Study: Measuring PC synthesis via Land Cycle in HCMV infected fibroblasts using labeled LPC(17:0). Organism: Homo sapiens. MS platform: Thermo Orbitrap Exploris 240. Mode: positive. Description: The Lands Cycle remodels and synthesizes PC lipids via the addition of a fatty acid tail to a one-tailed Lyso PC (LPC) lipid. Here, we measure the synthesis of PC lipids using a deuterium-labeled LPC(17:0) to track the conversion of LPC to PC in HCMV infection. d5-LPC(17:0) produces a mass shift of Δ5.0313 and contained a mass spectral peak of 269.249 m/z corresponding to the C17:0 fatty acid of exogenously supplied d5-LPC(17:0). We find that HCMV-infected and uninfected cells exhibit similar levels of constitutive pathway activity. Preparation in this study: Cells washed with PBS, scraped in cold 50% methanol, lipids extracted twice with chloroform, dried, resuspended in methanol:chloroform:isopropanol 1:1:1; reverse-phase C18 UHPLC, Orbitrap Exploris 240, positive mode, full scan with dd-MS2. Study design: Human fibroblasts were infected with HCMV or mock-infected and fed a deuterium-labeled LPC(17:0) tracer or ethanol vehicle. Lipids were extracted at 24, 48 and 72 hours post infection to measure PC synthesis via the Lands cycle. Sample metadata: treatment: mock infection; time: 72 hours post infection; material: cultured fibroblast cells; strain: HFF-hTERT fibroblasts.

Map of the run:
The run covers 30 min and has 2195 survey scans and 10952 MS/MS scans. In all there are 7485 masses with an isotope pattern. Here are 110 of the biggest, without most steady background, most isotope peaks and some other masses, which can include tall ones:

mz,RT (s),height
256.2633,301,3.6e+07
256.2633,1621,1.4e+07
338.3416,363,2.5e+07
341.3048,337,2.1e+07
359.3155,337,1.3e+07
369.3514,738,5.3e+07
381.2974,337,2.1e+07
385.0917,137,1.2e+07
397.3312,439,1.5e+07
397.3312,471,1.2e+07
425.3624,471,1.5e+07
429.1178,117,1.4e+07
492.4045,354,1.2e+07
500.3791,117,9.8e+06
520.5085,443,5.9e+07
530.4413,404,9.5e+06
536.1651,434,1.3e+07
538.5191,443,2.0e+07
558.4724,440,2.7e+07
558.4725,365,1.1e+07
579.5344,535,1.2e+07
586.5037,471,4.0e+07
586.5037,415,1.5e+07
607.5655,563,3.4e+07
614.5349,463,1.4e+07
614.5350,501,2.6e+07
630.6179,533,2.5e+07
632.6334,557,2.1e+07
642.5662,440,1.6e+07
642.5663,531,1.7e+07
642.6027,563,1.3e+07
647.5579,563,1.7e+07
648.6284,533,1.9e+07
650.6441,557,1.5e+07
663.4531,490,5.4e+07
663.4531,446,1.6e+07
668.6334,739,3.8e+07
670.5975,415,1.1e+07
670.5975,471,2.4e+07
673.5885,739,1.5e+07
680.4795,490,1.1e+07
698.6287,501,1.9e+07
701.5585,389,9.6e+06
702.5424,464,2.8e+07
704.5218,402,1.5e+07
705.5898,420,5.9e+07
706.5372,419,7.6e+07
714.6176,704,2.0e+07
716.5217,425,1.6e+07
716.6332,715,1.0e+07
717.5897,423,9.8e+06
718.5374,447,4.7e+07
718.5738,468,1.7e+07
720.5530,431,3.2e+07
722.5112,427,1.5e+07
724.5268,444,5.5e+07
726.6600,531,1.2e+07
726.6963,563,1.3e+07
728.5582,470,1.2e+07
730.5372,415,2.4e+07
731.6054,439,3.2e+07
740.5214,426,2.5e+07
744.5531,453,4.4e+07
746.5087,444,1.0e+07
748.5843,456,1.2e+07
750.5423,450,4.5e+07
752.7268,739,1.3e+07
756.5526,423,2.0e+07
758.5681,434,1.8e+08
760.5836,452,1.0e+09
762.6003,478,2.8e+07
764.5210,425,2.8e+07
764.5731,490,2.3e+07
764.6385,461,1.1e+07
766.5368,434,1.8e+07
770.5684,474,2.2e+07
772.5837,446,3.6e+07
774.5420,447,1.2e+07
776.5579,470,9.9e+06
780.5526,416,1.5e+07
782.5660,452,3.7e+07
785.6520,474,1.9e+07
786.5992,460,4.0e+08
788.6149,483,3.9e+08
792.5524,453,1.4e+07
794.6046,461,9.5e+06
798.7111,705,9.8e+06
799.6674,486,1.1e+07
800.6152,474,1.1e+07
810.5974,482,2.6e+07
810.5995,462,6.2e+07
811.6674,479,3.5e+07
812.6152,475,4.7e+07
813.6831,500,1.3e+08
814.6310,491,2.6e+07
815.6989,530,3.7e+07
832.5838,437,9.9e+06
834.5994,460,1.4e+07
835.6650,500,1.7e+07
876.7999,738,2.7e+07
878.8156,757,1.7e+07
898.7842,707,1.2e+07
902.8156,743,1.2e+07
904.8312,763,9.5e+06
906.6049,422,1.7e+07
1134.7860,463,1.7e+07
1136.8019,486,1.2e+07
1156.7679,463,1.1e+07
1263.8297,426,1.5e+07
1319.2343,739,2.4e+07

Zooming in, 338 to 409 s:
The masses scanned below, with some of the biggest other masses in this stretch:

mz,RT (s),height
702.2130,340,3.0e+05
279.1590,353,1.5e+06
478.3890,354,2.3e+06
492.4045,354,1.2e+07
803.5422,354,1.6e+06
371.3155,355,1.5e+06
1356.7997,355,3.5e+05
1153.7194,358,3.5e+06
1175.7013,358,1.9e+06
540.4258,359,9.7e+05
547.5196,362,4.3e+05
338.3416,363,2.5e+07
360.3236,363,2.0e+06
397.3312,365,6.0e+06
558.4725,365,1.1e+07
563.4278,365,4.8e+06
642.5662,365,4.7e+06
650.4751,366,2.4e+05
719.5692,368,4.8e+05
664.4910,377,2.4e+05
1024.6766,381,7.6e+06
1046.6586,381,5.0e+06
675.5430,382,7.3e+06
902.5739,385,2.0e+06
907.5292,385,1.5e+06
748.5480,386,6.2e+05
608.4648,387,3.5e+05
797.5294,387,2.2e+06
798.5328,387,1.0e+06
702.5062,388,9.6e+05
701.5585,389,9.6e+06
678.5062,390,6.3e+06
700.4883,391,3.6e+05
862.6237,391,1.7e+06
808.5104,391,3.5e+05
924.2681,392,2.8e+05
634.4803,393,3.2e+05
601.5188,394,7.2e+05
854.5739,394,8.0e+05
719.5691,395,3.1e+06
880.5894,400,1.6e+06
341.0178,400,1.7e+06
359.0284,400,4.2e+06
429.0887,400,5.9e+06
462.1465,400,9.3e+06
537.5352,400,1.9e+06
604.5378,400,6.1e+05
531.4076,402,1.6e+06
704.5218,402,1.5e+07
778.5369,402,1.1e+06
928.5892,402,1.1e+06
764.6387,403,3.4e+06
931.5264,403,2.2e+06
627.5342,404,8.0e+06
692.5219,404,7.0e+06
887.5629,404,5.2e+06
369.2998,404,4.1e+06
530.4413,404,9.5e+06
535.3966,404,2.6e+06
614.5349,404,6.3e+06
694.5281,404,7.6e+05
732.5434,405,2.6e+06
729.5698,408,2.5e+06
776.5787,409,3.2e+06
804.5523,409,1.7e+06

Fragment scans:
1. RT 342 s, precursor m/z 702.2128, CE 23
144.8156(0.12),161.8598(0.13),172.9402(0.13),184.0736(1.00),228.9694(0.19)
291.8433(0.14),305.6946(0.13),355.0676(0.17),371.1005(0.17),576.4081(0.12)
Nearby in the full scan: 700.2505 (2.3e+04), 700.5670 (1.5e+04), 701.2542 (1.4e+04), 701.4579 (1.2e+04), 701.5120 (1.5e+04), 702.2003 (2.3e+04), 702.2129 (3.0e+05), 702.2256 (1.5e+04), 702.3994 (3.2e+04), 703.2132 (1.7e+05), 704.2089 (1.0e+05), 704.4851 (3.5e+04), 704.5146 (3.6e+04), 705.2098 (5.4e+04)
Candidate ion formulas, none certain: C24H46ClNO18P+ 0.15.

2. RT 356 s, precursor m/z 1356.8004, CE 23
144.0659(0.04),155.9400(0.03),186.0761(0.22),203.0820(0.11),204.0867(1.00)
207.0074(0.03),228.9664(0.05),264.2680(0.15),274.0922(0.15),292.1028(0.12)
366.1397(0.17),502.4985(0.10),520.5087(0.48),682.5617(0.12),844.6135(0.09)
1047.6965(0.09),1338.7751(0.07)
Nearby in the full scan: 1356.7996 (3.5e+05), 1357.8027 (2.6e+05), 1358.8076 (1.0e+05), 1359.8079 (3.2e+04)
Likely formula C65H117N3O26 ([M+H]+, ion C65H118N3O26+). Confidence 0.99.
Possible structures for C65H117N3O26 [M+H]+ (probability):
- GM2 d18:1/16:0, CCCCCCCCCCCCCC=CC(O)C(COC1OC(CO)C(OC2OC(CO)C(OC3OC(CO)C(O)C(O)C3NC(C)=O)C(OC3(C(=O)O)CC(O)C(NC(C)=O)C(C(O)C(O)CO)O3)C2O)C(O)C1O)NC(=O)CCCCCCCCCCCCCCC, p=47%
- GM2 d20:1/14:0, CCCCCCCCCCCCCCCC=CC(O)C(COC1OC(CO)C(OC2OC(CO)C(OC3OC(CO)C(O)C(O)C3NC(C)=O)C(OC3(C(=O)O)CC(O)C(NC(C)=O)C(C(O)C(O)CO)O3)C2O)C(O)C1O)NC(=O)CCCCCCCCCCCCC, p=4%
- CCCCCCCCCCCCCC=CC(O)C(COC1OC(CO)C(OC2OC(CO)C(OC3OC(COC4(C(=O)O)CC(O)C(NC(C)=O)C(C(O)C(O)CO)O4)C(O)C(O)C3NC(C)=O)C(O)C2O)C(O)C1O)NC(=O)CCCCCCCCCCCCCCC, p=4%
- not listed, p=45%
Peak assignments:
- 1047.6965 C54H99N2O17+
- 844.6135 C46H86NO12+
- 502.4985 C34H64NO+
- 366.1397 C14H24NO10+
- 292.1028 C11H18NO8+
- 274.0922 C11H16NO7+
- 264.2680 C18H34N+
- 204.0867 C8H14NO5+
- 203.0820 C11H11N2O2+
- 186.0761 C8H12NO4+

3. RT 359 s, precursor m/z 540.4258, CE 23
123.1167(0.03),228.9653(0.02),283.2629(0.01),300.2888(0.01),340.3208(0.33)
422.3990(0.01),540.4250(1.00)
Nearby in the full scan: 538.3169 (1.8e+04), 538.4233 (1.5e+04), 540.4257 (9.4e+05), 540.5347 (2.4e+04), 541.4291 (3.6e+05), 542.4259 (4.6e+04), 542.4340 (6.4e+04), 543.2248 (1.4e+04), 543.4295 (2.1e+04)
Composition C31H58NO6+; not identified further. Confidence 0.99. Likely class: Fatty Acyls.
Peak assignments:
- 540.4250 C31H58NO6+ (precursor)
- 340.3208 C21H42NO2+
- 123.1167 C9H15+

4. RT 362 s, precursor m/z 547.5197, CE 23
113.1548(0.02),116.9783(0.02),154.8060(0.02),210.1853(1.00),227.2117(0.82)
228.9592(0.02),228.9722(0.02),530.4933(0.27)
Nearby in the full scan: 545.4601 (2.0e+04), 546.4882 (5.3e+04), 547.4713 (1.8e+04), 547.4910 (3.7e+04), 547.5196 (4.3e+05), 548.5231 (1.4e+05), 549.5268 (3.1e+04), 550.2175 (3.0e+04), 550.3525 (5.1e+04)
Level 4: C35H67N2O2+.
Peak assignments:
- 530.4933 C35H64NO2+
- 227.2117 C13H27N2O+
- 210.1853 C13H24NO+

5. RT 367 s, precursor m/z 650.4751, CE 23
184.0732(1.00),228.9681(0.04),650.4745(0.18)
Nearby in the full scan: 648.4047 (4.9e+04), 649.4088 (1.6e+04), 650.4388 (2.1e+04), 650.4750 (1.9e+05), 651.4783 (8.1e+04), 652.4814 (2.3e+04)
PC 26:0, C34H68NO8P, [M+H]+; phosphatidylcholine by its class-specific fragments.
Peak assignments:
- 650.4745 C34H69NO8P+ (precursor)
- 184.0732 C5H15NO4P+

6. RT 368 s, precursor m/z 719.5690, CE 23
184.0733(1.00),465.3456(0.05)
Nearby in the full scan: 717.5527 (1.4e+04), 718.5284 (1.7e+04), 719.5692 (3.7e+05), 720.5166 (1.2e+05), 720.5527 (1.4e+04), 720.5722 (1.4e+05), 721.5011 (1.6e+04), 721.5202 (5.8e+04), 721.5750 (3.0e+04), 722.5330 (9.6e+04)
Likely formula C39H79N2O7P ([M+H]+, ion C39H80N2O7P+). Confidence 0.90.
Peak assignments:
- 465.3456 C23H50N2O5P+
- 184.0733 C5H15NO4P+

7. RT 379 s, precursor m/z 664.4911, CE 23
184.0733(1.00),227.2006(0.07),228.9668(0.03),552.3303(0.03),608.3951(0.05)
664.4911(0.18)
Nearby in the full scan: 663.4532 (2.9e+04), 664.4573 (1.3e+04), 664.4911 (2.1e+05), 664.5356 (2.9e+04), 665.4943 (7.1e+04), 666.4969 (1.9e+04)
PC 27:0, C35H70NO8P, [M+H]+; phosphatidylcholine by its class-specific fragments.
Peak assignments:
- 664.4911 C35H71NO8P+ (precursor)
- 227.2006 C14H27O2+
- 184.0733 C5H15NO4P+

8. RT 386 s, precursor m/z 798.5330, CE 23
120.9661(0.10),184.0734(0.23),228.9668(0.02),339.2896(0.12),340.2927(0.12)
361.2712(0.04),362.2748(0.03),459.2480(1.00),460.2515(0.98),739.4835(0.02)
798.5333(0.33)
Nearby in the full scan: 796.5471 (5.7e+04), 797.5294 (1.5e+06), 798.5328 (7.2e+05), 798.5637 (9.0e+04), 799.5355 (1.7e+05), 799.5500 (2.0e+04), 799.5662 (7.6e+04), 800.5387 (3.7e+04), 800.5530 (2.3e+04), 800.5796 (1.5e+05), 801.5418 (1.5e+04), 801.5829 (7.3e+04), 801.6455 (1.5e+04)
Best ion formula, uncertain: C42H79NaO10P+.

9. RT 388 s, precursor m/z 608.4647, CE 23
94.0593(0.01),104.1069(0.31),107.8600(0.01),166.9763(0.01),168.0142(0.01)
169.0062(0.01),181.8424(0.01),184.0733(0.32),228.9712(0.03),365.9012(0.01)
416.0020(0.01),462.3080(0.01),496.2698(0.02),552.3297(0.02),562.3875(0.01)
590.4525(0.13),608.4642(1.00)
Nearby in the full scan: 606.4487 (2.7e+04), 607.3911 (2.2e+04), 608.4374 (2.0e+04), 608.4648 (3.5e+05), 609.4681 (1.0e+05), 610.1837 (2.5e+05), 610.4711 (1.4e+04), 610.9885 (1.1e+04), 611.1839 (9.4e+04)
Lipid: LPC 24:0 (C32H66NO7P, [M+H]+). Branching and the place of the chain on the backbone are not determined.
Peak assignments:
- 608.4642 C32H67NO7P+ (precursor)
- 590.4525 C32H65NO6P+
- 184.0733 C5H15NO4P+
- 104.1069 C5H14NO+

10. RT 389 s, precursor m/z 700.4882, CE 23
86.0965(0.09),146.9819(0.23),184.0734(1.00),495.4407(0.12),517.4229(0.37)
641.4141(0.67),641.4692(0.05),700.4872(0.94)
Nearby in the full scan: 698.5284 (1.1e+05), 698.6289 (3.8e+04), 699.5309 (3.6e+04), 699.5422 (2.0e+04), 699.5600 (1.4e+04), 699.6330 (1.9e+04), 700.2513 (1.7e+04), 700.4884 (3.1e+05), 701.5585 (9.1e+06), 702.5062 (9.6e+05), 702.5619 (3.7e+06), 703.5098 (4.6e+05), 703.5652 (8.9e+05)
Composition C36H72NNaO8P+; not identified further. Confidence 0.99. Likely class: Glycerophospholipids.
Peak assignments:
- 700.4872 C36H72NNaO8P+ (precursor)
- 641.4141 C33H63NaO8P+
- 517.4229 C31H58NaO4+
- 495.4407 C31H59O4+
- 146.9819 C2H5NaO4P+
- 86.0965 C5H12N+

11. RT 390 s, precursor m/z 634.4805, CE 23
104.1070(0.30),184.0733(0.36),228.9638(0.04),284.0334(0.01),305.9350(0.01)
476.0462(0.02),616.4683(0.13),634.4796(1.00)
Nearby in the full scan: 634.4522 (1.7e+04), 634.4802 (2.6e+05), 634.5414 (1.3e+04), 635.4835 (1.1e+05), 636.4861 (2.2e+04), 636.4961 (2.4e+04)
Likely formula C34H68NO7P ([M+H]+, ion C34H69NO7P+). Confidence 0.99.
Peak assignments:
- 634.4796 C34H69NO7P+ (precursor)
- 616.4683 C34H67NO6P+
- 184.0733 C5H15NO4P+
- 104.1070 C5H14NO+

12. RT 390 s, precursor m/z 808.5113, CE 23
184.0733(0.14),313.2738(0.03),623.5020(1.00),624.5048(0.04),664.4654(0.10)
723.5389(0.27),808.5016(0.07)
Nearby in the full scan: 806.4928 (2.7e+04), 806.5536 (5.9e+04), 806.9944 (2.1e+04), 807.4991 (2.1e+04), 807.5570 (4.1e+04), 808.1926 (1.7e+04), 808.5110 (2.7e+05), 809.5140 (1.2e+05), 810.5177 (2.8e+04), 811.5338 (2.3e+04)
PS 38:6, C44H74NO10P, [M+H]+; phosphatidylserine by its class-specific fragments.

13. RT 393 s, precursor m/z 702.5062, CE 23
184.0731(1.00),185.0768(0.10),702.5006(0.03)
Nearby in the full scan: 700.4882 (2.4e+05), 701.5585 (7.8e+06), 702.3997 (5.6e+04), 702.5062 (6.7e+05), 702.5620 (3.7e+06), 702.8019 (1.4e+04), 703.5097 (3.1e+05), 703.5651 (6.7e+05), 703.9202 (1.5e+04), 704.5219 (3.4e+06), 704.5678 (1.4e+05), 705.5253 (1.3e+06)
[M+H]+ of PC 30:2, C38H72NO8P. Confidence 0.95.
Peak assignments:
- 702.5006 C38H73NO8P+ (precursor)
- 184.0731 C5H15NO4P+

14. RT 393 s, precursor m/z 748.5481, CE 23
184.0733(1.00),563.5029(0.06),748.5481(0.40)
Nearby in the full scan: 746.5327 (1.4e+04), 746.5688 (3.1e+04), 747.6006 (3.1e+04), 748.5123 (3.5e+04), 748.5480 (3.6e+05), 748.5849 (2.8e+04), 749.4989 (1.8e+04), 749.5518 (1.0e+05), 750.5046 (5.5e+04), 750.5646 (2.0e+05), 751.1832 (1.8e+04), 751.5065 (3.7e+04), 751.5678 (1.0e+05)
A weak lead: PC 32:1;O, C40H78NO9P, [M+H]+. Confidence 0.59.
Peak assignments:
- 748.5481 C40H79NO9P+ (precursor)
- 563.5029 C36H67O4+
- 184.0733 C5H15NO4P+

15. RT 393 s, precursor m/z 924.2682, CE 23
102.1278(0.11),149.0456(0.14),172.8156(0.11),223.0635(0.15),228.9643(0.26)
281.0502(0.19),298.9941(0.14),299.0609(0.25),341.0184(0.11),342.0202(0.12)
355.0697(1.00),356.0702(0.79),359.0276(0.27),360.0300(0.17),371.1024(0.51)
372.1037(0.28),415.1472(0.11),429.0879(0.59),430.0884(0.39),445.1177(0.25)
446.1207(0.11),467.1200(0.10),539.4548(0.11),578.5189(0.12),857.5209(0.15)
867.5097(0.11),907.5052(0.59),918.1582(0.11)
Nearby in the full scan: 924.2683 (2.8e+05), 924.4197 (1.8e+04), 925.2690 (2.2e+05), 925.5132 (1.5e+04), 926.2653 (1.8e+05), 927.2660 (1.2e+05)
Unknown.

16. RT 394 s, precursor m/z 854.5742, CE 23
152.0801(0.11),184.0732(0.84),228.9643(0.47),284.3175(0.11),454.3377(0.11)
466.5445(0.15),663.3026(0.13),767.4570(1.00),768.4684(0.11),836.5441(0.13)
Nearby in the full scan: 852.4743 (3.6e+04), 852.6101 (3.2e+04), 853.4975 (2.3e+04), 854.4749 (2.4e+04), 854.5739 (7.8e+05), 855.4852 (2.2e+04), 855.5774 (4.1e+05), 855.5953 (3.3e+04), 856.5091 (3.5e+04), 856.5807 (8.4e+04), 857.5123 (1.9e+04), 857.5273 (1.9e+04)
Best ion formula, uncertain: C43H85NO13P+. A better scan would help confirm this.

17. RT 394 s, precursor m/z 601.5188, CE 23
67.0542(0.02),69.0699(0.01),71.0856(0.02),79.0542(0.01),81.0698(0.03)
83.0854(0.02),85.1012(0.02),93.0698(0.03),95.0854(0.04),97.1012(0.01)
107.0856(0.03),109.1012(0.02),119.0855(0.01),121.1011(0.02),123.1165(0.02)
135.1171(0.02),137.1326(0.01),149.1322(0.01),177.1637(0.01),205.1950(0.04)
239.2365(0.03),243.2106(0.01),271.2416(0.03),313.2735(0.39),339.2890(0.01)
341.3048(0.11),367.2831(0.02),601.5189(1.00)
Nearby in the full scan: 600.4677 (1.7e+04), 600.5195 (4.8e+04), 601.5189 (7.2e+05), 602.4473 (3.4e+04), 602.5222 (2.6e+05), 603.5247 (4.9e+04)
Best ion formula, uncertain: C39H69O4+. Confidence 0.83.
Peak assignments:
- 601.5189 C39H69O4+ (precursor)
- 367.2831 C22H39O4+
- 341.3048 C21H41O3+
- 313.2735 C19H37O3+
- 271.2416 C20H31+
- 239.2365 C16H31O+
- 205.1950 C15H25+
- 135.1171 C10H15+
- 123.1165 C9H15+
- 121.1011 C9H13+
- 109.1012 C8H13+
- 107.0856 C8H11+
- 95.0854 C7H11+
- 93.0698 C7H9+
- 85.1012 C6H13+
- 83.0854 C6H11+
- 81.0698 C6H9+
- 71.0856 C5H11+
- 67.0542 C5H7+

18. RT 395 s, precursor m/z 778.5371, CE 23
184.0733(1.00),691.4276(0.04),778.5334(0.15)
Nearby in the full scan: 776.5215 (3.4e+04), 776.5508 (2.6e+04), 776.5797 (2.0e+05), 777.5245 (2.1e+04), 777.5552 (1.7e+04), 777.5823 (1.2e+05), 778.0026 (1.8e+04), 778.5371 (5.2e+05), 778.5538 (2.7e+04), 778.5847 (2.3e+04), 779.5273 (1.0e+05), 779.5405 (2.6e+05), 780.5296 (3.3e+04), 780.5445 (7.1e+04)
Level 3: PC 36:6 | C44H76NO8P | [M+H]+. Sum composition; the individual chains are not resolved.
Peak assignments:
- 778.5334 C44H77NO8P+ (precursor)
- 184.0733 C5H15NO4P+

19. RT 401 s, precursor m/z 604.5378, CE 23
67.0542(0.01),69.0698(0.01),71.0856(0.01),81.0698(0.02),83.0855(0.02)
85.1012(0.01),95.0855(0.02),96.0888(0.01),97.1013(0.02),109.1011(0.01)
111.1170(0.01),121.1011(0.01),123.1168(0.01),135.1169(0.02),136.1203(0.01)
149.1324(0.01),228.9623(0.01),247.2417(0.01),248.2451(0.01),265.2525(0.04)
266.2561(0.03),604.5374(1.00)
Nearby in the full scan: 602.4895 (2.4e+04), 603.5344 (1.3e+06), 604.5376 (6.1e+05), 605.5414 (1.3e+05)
Composition C39H71O4+; not identified further. What was isolated is the M+1 isotope of that ion. Confidence 0.98.

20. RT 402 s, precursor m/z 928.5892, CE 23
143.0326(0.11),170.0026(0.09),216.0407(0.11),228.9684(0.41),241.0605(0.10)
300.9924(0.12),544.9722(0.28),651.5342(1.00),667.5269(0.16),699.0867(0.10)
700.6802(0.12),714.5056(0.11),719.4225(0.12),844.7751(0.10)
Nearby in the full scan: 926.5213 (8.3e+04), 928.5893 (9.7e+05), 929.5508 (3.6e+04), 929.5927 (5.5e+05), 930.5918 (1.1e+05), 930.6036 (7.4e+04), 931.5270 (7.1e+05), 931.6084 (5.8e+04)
[M+NH4]+ of PI 40:6, C49H83O13P (rule-based lipid annotation). Sum composition; the individual chains are not resolved.
Peak assignments:
- 714.5056 C39H73NO8P+
- 667.5269 C36H76O8P+
- 651.5342 C43H71O4+
- 216.0407 C12H8O4+•

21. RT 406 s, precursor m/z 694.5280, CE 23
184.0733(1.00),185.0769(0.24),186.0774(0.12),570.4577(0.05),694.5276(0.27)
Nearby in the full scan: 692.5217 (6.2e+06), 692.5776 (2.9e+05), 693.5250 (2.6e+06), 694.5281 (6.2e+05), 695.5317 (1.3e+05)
[M+H]+ of PC 29:0, C37H74NO8P. What was isolated is the M+2 isotope of that ion. Confidence 0.92.

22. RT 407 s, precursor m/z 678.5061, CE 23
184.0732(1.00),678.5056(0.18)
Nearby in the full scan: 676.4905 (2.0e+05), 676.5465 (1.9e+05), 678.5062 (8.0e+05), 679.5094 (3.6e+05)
[M+H]+ of PC 28:0, C36H72NO8P. Confidence 0.95.
Peak assignments:
- 678.5056 C36H73NO8P+ (precursor)
- 184.0732 C5H15NO4P+

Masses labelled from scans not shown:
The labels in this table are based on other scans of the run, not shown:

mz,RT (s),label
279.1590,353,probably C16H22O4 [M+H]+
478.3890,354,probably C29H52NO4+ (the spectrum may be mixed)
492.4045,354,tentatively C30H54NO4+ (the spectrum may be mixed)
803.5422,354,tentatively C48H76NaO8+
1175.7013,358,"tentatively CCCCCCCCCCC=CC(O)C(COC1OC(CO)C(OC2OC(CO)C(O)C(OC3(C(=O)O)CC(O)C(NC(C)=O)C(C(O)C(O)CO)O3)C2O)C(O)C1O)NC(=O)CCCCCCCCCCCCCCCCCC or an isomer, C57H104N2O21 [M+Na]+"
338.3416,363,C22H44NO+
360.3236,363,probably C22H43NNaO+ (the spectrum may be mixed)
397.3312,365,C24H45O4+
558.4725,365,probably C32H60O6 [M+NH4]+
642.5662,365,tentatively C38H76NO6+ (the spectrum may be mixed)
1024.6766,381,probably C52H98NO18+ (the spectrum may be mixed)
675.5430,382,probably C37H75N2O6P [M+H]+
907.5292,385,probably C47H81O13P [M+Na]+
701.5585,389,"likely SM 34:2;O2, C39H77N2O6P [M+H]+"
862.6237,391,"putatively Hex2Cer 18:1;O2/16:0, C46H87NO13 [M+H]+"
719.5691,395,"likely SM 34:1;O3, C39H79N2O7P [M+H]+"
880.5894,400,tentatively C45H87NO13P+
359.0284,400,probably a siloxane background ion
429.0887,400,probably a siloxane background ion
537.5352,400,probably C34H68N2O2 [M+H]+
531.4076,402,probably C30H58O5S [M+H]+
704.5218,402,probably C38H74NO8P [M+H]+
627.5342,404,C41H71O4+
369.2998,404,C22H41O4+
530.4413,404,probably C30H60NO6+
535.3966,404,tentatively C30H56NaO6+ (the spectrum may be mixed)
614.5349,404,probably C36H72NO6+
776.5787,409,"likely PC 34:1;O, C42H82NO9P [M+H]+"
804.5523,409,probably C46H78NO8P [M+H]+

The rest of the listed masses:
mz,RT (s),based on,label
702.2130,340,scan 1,unknown
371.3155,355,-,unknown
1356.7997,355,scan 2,probably C65H117N3O26 [M+H]+
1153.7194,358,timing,probably [M+H]+ of the molecule that gives 1175.7013 (C57H104N2O21)
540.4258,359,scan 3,C31H58NO6+
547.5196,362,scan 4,C35H67N2O2+
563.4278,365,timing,probably [M+Na]+ of the molecule that gives 558.4725 (C32H60O6)
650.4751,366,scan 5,"PC 26:0, C34H68NO8P [M+H]+"
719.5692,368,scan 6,probably C39H79N2O7P [M+H]+
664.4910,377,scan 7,"PC 27:0, C35H70NO8P [M+H]+"
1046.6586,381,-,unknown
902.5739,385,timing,probably [M+NH4]+ of the molecule that gives 907.5292 (C47H81O13P)
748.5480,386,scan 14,"tentatively PC 32:1;O, C40H78NO9P [M+H]+"
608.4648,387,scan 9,"LPC 24:0, C32H66NO7P [M+H]+"
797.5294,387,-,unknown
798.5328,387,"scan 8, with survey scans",probably an isotope peak of 797.5294
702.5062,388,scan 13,"PC 30:2, C38H72NO8P [M+H]+"
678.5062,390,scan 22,"PC 28:0, C36H72NO8P [M+H]+"
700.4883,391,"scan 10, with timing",probably [M+Na]+ of the molecule that gives 678.5062 (PC 28:0)
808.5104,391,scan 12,"PS 38:6, C44H74NO10P [M+H]+"
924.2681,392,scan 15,unknown
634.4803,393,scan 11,probably C34H68NO7P [M+H]+
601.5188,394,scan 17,tentatively C39H69O4+
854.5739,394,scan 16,tentatively C43H85NO13P+
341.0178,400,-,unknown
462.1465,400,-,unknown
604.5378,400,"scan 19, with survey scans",probably an isotope peak of 603.5345
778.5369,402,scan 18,"PC 36:6, C44H76NO8P [M+H]+"
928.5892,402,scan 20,"PI 40:6, C49H83O13P [M+NH4]+"
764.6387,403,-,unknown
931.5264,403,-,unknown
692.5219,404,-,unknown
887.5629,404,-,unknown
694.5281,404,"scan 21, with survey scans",probably an isotope peak of 692.5219
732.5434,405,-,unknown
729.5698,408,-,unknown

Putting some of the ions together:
- At 358 s, 2 masses probably come from one molecule, tentatively CCCCCCCCCCC=CC(O)C(COC1OC(CO)C(OC2OC(CO)C(O)C(OC3(C(=O)O)CC(O)C(NC(C)=O)C(C(O)C(O)CO)O3)C2O)C(O)C1O)NC(=O)CCCCCCCCCCCCCCCCCC or an isomer (C57H104N2O21): 1175.7013 [M+Na]+ and 1153.7194 [M+H]+.
- At 365 s, 2 masses probably come from one molecule, C32H60O6: 558.4725 [M+NH4]+ and 563.4278 [M+Na]+.
- At 385 s, 2 masses probably come from one molecule, C47H81O13P: 907.5292 [M+Na]+ and 902.5739 [M+NH4]+.
- At 390 s, 2 masses probably come from one molecule, PC 28:0 (C36H72NO8P): 678.5062 [M+H]+ and 700.4883 [M+Na]+.